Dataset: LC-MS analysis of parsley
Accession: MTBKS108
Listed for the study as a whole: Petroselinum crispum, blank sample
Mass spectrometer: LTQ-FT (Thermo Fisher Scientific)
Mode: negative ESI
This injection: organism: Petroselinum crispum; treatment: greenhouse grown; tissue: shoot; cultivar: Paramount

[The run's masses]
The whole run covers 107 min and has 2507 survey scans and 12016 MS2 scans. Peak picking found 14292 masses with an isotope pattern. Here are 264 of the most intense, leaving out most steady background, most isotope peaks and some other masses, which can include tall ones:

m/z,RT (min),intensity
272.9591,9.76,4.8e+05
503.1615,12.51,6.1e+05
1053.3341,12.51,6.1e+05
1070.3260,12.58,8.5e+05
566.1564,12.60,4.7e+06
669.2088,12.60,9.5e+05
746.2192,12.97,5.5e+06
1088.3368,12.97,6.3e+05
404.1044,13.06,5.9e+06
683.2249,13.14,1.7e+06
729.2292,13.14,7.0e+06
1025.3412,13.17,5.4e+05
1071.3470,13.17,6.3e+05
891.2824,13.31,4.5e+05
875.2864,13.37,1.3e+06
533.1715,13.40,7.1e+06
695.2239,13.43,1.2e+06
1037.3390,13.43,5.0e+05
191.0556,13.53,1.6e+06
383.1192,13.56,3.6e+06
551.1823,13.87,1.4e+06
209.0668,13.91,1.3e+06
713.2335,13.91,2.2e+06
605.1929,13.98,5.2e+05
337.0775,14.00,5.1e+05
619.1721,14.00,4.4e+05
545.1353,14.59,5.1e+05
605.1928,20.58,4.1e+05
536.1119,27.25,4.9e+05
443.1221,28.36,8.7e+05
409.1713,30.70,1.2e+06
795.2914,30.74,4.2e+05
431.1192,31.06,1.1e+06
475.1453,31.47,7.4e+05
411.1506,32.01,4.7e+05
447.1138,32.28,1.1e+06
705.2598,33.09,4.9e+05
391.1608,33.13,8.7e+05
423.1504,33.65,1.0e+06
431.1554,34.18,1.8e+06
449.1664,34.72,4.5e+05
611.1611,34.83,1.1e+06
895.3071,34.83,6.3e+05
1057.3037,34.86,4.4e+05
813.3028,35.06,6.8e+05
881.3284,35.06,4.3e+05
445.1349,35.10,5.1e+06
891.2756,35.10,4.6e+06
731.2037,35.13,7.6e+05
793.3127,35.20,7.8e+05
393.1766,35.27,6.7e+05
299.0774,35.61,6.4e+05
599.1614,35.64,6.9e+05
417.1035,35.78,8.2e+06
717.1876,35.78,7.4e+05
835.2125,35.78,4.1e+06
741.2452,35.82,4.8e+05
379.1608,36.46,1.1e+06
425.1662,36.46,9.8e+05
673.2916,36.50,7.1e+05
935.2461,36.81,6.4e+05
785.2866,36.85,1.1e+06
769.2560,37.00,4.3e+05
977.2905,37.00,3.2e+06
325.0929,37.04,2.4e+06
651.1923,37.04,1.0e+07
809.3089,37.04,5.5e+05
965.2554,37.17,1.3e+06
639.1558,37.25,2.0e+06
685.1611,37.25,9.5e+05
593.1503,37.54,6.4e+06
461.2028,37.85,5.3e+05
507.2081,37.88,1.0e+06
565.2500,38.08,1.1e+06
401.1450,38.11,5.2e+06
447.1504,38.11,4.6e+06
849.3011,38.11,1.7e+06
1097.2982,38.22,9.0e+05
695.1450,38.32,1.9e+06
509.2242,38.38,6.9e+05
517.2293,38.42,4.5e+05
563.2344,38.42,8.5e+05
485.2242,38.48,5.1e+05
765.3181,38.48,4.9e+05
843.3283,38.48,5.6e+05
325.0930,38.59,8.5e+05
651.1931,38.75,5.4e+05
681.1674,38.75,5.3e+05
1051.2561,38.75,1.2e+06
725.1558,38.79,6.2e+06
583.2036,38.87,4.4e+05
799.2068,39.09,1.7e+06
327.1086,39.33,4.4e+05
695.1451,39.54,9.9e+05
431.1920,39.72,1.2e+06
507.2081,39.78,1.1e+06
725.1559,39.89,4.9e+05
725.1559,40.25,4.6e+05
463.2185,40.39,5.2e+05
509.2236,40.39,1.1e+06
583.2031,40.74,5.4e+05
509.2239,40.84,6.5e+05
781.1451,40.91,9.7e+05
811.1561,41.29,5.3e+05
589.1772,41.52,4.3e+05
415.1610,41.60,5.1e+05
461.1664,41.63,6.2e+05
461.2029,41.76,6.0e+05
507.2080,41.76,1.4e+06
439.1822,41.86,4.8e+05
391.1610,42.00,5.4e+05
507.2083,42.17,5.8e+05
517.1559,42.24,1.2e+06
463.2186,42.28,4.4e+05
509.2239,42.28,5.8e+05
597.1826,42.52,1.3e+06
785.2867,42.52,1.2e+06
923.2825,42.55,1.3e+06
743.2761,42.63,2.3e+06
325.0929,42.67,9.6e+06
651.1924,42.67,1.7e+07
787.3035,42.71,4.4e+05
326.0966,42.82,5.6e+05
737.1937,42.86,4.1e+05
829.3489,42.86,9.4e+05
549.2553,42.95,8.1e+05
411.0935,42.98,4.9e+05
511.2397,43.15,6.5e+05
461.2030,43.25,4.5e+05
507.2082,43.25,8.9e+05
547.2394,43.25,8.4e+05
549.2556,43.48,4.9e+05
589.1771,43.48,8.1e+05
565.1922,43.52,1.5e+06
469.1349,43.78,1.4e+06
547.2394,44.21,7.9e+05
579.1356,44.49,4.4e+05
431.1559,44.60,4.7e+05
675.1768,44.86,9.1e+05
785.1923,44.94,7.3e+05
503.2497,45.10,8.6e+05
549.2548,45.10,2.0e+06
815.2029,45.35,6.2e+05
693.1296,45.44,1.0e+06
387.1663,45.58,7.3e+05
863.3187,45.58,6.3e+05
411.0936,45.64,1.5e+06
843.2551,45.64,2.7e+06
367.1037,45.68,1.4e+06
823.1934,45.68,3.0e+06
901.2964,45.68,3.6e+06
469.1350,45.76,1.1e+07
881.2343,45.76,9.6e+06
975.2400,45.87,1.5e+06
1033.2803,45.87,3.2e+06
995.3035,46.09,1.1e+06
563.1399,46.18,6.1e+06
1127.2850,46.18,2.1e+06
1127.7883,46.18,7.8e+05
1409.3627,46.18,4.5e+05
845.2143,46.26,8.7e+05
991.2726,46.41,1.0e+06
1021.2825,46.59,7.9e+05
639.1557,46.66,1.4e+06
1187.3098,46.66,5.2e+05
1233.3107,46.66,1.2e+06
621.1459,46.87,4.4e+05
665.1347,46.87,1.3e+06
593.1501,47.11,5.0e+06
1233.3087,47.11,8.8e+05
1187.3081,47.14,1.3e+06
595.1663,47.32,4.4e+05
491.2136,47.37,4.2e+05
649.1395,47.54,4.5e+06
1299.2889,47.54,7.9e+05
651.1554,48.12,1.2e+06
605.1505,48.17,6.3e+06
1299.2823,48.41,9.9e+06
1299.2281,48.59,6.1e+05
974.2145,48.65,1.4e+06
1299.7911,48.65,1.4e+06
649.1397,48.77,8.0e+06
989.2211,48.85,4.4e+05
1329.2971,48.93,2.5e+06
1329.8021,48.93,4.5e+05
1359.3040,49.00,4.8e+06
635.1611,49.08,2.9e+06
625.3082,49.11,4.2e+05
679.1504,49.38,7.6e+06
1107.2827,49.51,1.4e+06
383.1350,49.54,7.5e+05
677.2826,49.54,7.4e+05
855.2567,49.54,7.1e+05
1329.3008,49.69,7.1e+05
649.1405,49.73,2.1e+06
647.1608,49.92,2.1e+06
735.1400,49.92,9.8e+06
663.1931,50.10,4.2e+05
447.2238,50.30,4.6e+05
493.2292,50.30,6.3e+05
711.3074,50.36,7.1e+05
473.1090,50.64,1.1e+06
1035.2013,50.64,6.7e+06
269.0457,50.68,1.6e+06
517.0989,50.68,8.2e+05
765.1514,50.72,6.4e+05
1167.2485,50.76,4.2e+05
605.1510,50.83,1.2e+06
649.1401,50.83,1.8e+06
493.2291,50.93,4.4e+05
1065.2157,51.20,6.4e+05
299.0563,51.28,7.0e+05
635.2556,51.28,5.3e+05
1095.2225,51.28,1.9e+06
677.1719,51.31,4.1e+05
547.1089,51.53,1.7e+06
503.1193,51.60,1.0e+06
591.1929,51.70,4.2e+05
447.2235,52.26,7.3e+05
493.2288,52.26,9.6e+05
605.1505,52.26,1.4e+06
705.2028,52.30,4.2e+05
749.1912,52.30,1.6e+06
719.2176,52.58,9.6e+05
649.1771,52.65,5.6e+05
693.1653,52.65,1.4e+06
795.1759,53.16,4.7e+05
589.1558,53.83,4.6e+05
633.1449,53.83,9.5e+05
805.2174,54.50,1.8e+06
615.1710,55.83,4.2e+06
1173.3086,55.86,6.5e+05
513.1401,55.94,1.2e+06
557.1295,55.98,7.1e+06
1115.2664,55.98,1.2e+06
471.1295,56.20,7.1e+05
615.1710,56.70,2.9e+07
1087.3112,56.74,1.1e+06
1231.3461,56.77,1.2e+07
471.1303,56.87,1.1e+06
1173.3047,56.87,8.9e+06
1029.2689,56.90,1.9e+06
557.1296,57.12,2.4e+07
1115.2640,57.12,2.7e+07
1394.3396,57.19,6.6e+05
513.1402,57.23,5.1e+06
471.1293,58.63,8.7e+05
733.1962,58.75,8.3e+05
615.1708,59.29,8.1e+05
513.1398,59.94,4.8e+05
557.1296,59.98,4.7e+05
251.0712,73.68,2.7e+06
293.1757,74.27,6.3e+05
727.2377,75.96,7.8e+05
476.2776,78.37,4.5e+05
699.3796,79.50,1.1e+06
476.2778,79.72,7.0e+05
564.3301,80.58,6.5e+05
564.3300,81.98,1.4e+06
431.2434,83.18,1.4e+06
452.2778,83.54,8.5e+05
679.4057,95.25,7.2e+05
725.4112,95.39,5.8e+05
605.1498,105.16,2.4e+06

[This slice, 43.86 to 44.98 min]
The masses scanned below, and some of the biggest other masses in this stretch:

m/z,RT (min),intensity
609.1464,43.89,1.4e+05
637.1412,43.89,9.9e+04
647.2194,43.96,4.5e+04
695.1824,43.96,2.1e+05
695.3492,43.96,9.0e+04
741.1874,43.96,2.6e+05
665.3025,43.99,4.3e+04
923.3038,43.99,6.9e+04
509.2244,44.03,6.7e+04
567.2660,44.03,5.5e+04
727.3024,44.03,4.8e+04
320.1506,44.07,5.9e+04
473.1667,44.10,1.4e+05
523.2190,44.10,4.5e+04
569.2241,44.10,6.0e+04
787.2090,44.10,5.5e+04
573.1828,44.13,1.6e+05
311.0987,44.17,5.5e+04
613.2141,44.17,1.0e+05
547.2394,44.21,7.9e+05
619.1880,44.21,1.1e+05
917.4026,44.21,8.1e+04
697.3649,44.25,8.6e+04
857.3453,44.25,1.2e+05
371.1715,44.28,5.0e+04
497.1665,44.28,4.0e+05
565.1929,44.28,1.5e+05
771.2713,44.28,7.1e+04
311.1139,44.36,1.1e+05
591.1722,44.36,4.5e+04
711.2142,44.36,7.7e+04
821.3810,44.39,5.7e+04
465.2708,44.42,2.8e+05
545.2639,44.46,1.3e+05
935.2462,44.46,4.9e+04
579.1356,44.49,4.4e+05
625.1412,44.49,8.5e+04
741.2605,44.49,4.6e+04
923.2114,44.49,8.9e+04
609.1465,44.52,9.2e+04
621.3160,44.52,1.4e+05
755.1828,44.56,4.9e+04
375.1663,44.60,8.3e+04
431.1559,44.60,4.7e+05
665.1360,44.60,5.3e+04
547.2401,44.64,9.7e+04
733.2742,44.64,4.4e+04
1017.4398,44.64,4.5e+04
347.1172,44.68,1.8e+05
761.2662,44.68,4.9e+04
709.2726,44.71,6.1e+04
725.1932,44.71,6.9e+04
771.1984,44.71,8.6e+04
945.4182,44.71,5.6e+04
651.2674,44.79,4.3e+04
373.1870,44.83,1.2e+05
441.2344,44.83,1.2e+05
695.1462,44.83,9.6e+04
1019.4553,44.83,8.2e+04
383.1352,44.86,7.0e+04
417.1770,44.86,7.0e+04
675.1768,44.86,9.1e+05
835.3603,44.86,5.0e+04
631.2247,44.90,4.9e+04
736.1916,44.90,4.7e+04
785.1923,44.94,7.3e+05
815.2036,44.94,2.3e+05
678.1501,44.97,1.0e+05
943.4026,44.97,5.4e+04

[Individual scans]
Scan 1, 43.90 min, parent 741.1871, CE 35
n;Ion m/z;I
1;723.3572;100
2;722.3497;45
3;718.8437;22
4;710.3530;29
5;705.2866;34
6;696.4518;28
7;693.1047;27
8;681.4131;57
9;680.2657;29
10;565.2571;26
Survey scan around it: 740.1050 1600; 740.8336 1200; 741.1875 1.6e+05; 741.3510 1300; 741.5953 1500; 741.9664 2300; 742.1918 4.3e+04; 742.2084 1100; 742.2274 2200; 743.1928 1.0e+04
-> Ion formula probably C32H37O20-. This scan alone may not settle the call. Much of the strong signal is not assigned to this ion.

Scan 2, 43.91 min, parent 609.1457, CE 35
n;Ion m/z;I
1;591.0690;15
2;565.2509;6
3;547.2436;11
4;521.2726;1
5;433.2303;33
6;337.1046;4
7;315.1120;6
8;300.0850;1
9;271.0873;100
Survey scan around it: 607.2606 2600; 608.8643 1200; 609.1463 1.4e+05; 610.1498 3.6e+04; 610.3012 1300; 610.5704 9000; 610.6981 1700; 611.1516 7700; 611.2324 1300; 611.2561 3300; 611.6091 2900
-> Ion formula C27H29O16-; adduct and structure open. This scan alone may not settle the call. Much of the strong signal is not assigned to this ion.

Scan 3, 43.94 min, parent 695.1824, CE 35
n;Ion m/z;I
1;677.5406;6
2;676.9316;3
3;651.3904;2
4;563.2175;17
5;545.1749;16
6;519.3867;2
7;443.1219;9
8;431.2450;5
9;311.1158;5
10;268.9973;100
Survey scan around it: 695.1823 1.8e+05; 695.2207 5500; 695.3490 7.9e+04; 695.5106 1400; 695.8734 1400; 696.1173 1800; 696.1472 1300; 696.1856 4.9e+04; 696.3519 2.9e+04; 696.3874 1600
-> Ion formula probably C31H35O18-. This ion alone may not settle the call.

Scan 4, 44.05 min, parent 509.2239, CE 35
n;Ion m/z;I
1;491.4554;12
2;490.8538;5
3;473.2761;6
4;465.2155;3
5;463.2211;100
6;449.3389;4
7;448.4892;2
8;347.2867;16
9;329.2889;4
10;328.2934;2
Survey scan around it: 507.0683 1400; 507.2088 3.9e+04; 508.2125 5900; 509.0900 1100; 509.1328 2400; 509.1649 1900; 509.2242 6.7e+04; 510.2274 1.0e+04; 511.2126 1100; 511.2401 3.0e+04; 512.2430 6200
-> Candidate ion formulas, none certain: C23H33N4O9- 0.15.

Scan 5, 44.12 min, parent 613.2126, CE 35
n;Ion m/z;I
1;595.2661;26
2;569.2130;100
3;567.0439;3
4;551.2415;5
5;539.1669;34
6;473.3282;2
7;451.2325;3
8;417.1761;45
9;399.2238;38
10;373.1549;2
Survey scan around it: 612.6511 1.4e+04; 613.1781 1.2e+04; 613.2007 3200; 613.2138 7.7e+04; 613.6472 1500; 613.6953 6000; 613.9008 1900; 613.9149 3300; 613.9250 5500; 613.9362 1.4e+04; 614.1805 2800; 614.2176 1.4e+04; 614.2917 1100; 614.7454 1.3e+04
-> Candidate ion formulas, none certain: C33H33N4O6S- 0.15.

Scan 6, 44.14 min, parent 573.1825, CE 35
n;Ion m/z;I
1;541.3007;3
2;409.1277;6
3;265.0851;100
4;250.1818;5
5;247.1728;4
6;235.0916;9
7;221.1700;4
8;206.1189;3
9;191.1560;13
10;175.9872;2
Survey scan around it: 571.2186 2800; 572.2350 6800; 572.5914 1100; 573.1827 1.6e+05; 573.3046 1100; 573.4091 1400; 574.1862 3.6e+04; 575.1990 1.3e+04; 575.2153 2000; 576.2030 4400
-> Candidate ion formulas, none certain: C33H28F3N2O2S- 0.45.

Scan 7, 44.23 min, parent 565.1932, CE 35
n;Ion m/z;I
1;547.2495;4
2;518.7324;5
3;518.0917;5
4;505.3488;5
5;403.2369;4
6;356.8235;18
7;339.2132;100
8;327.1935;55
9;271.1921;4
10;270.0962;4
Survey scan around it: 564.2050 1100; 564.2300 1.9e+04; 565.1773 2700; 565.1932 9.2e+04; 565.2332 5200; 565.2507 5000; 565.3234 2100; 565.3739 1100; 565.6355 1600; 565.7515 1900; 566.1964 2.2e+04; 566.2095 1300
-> Ion formula probably C27H33O13-. Confidence 0.66.

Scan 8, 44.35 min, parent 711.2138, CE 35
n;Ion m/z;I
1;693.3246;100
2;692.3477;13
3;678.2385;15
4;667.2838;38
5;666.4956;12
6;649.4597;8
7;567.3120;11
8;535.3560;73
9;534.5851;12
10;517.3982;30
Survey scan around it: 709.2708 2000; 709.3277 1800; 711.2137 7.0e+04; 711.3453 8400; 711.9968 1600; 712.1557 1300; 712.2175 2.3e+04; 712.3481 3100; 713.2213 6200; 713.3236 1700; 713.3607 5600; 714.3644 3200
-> Ion formula probably C32H39O18-. Much of the strong signal is not assigned to this ion.

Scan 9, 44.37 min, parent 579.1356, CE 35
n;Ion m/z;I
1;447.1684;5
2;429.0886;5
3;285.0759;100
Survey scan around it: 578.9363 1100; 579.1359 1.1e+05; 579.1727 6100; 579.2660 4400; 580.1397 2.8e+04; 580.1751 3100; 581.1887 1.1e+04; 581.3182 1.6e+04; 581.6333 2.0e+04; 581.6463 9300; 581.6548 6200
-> Ion formula probably C26H27O15-. Confidence 0.85.
Peak assignments:
- 285.0759 C16H13O5-
- 429.0886 C14H21O15-

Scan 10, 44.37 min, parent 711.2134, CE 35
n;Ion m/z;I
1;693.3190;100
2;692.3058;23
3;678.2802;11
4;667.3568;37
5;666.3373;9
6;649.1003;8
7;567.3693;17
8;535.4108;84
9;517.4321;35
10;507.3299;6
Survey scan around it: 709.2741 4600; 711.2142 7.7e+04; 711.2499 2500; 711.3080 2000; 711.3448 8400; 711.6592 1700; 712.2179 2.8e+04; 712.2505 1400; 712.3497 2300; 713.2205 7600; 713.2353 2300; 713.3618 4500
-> Ion formula probably C32H39O18-. Much of the strong signal is not assigned to this ion.

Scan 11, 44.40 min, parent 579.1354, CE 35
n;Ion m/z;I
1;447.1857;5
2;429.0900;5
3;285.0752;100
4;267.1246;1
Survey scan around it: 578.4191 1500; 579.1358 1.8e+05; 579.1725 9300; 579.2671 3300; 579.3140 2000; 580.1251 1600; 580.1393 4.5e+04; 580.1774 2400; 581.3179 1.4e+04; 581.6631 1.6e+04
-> Ion formula probably C26H27O15-. This scan alone may not settle the call.

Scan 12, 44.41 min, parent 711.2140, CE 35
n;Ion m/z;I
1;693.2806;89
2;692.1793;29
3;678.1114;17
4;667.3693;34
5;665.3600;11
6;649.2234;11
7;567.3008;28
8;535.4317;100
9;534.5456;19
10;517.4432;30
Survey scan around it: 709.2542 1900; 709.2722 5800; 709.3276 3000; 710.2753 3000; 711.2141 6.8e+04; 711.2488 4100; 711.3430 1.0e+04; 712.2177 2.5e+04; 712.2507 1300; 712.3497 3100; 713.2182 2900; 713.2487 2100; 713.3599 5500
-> Ion formula probably C32H39O18-. Much of the strong signal is not assigned to this ion.

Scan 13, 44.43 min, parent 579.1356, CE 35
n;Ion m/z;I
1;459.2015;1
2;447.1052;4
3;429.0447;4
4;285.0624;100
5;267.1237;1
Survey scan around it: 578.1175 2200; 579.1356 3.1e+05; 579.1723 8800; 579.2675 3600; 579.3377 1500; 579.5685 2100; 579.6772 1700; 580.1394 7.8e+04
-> Ion formula C26H27O15-; adduct and structure open. Confidence 0.91.
Peak assignments:
- 285.0624 C12H13O8-
- 429.0447 C20H13O11-

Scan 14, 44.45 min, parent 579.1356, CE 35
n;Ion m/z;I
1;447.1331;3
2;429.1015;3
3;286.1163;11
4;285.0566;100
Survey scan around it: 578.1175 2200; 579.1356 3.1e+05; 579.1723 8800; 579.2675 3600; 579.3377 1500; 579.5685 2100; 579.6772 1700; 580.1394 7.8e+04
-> Ion formula probably C26H27O15-. Confidence 0.62.

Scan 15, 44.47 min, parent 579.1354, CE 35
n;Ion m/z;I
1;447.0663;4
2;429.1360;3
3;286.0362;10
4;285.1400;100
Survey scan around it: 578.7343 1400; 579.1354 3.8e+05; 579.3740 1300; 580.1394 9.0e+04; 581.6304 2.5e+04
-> Ion formula probably C26H27O15-. This scan alone may not settle the call. Much of the strong signal is not assigned to this ion.

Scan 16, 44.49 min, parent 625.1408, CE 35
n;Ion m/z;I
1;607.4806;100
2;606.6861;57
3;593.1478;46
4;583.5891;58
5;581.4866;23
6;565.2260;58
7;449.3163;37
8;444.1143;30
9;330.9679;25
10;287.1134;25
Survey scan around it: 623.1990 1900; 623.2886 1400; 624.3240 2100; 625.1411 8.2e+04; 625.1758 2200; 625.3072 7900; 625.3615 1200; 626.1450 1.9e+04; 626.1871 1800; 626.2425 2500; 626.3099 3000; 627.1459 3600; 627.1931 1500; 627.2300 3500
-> Ion formula probably C27H29O17-. Much of the strong signal is not assigned to this ion.

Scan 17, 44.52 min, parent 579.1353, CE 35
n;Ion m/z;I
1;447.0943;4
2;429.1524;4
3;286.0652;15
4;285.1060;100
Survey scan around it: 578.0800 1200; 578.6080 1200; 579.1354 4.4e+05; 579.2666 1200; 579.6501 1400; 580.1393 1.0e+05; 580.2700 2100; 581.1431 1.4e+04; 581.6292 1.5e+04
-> Ion formula probably C26H27O15-. This scan alone may not settle the call. Much of the strong signal is not assigned to this ion.

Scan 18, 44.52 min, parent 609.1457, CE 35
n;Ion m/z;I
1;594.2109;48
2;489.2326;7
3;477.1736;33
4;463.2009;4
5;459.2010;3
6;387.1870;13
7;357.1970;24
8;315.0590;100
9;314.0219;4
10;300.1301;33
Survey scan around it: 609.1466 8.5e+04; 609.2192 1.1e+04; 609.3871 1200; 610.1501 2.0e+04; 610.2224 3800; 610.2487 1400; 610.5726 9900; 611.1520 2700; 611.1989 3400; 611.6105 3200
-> Ion formula probably C27H29O16-. This scan alone may not settle the call.

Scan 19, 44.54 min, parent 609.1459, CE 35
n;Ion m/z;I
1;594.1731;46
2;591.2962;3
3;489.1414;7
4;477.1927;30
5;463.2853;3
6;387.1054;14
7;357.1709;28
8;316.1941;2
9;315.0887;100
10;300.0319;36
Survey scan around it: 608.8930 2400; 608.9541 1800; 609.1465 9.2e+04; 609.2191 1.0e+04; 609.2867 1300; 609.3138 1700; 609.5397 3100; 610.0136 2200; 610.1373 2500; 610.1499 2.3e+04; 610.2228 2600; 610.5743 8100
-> Ion formula C27H29O16-; adduct and structure open. Confidence 0.91.
Peak assignments:
- 315.0887 C17H15O6-
- 357.1709 C21H25O5-
- 489.1414 C24H25O11-

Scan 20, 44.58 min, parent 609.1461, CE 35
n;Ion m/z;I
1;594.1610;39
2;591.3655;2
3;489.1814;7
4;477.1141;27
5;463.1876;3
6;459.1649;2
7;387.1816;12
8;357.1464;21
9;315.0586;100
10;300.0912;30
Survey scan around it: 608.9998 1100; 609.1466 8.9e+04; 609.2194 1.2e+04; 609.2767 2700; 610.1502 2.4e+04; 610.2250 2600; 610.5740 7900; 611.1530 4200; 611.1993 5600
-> Ion formula probably C27H29O16-. This scan alone may not settle the call.

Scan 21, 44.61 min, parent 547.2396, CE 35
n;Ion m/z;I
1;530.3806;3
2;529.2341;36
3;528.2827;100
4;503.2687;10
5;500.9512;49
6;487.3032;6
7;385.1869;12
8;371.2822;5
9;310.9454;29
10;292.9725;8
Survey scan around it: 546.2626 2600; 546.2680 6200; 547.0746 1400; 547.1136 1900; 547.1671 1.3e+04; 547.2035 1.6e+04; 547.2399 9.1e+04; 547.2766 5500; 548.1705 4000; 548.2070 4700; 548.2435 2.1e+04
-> Ion formula probably C25H39O13-. Much of the strong signal is not assigned to this ion.

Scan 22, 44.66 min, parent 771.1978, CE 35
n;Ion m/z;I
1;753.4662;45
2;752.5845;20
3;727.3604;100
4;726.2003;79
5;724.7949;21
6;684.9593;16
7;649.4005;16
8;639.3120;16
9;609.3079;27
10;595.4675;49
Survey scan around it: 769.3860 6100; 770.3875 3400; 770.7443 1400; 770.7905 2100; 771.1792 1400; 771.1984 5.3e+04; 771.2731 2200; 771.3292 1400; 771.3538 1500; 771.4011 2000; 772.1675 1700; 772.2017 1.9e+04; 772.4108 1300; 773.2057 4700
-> Ion formula probably C33H39O21-. Much of the strong signal is not assigned to this ion.

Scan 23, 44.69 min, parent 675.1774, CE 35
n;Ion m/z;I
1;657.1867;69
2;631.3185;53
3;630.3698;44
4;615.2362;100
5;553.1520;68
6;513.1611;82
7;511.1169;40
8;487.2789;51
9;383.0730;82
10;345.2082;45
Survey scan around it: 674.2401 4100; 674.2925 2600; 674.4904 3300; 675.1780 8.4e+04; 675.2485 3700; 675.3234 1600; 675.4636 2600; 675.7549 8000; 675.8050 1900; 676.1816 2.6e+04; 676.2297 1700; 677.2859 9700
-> Ion formula probably C28H35O19-. Much of the strong signal is not assigned to this ion.

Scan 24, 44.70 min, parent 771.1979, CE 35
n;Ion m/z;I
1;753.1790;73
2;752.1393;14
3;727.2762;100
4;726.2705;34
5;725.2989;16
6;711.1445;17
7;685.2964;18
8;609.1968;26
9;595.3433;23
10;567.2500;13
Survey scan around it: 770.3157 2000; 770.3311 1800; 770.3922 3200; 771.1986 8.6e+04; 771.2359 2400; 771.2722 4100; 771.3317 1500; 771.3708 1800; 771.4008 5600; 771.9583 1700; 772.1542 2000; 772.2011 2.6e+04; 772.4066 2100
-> Ion formula probably C33H39O21-. Much of the strong signal is not assigned to this ion.

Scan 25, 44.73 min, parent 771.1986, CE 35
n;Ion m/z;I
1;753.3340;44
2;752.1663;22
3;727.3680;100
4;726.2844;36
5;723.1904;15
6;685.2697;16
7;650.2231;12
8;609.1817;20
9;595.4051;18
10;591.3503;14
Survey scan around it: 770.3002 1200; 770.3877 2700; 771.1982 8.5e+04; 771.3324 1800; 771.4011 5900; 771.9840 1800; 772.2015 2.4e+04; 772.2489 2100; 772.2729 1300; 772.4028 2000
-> Ion formula probably C33H39O21-. This scan alone may not settle the call. Much of the strong signal is not assigned to this ion.

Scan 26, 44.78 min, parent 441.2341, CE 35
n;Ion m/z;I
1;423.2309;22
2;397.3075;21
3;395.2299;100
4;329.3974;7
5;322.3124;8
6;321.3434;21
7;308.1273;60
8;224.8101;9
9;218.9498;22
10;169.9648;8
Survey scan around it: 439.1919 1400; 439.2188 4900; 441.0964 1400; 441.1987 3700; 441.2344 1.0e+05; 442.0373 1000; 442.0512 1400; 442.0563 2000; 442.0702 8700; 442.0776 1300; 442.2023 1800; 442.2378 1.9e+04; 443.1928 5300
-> Losses from the precursor: CH2O2 to 395.2299. Candidate ion formulas, none certain: C19H37O11- 0.34.

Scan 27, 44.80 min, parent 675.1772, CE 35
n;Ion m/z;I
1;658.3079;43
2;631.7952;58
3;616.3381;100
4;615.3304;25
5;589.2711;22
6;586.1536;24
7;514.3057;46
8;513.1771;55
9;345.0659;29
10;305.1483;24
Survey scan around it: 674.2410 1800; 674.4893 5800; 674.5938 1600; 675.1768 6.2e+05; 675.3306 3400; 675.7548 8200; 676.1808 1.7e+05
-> Ion formula probably C28H35O19-. Much of the strong signal is not assigned to this ion.

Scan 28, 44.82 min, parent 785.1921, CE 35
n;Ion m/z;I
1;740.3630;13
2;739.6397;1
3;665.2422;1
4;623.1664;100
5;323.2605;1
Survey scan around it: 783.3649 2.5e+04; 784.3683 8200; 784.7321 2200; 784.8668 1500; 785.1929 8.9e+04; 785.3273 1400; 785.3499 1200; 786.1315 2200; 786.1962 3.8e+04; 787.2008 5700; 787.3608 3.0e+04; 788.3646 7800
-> Ion formula C37H37O19-; adduct and structure open. This scan alone may not settle the call.

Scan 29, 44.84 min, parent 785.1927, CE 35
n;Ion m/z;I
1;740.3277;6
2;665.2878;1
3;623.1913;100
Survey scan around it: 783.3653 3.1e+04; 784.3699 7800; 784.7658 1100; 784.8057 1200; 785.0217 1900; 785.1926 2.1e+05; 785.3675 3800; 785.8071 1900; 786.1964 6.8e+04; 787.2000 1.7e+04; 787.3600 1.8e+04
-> Ion formula probably C37H37O19-. This scan alone may not settle the call. Confidence 0.89.

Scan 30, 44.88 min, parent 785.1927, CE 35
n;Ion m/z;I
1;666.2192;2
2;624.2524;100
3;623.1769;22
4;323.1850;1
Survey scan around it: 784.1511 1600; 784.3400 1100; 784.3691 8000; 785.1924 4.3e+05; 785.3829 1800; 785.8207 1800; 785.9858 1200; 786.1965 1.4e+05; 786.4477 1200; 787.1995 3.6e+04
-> Ion formula probably C37H37O19-. This scan alone may not settle the call. Much of the strong signal is not assigned to this ion.

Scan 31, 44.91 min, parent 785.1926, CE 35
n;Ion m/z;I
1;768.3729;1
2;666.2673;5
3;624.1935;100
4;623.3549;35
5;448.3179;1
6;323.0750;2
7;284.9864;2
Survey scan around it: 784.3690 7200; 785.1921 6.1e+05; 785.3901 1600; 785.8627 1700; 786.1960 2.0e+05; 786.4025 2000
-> Ion formula probably C37H37O19-. This scan alone may not settle the call. Much of the strong signal is not assigned to this ion.

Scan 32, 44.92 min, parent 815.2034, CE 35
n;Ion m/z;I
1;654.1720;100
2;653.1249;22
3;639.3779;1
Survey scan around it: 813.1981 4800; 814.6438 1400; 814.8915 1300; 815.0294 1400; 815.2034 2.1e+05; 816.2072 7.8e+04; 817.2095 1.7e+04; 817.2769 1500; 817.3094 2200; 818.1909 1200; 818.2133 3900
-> Ion formula probably C38H39O20-. This scan alone may not settle the call. Confidence 0.90.
Peak assignments:
- 654.1720 C36H30O12-•

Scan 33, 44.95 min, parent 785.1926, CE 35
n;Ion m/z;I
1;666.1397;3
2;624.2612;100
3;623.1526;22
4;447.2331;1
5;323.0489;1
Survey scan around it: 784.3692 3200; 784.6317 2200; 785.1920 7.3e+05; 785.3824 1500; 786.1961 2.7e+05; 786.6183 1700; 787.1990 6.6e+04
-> Ion formula probably C37H37O19-. This scan alone may not settle the call. Much of the strong signal is not assigned to this ion.

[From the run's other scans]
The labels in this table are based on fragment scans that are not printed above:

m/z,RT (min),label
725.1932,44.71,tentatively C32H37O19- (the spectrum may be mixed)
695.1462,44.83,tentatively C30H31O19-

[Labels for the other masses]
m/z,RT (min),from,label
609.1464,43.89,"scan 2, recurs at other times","probably C27H29O16- (the spectrum may be mixed) (perhaps background, or a peak's tail)"
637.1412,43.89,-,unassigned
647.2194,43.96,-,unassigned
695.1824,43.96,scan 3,tentatively C31H35O18-
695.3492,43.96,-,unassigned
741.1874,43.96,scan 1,tentatively C32H37O20- (the spectrum may be mixed)
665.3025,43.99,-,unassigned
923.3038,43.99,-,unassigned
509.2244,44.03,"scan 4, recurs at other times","unassigned (perhaps background, or a peak's tail)"
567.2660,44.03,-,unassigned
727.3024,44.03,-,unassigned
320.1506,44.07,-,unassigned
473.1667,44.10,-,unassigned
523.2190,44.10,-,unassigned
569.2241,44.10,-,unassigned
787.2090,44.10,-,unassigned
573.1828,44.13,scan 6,unassigned
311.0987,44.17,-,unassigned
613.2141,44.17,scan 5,unassigned
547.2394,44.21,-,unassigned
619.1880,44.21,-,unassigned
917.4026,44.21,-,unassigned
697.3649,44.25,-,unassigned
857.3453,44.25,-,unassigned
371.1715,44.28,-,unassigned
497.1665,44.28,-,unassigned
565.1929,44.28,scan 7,tentatively C27H33O13-
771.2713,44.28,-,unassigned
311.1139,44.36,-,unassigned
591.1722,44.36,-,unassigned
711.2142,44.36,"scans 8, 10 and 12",tentatively C32H39O18- (the spectrum may be mixed)
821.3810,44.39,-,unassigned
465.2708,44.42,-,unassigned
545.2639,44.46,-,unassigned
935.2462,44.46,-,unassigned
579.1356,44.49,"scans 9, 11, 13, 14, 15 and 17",tentatively C26H27O15-
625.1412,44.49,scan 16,tentatively C27H29O17- (the spectrum may be mixed)
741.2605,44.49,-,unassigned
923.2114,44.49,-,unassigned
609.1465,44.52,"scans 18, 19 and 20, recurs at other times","tentatively C27H29O16- (perhaps background, or a peak's tail)"
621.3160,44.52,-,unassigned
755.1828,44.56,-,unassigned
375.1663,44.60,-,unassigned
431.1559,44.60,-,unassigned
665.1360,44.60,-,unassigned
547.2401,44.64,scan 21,tentatively C25H39O13- (the spectrum may be mixed)
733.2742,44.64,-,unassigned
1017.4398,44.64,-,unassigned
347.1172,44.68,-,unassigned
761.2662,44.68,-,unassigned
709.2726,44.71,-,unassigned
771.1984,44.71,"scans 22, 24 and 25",tentatively C33H39O21- (the spectrum may be mixed)
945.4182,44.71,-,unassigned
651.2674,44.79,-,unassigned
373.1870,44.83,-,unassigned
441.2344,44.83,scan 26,unassigned
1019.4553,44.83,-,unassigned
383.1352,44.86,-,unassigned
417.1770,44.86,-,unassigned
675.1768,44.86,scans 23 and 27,tentatively C28H35O19- (the spectrum may be mixed)
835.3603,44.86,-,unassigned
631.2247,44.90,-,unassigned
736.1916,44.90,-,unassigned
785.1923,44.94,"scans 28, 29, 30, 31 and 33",probably C37H37O19-
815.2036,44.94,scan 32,tentatively C38H39O20-
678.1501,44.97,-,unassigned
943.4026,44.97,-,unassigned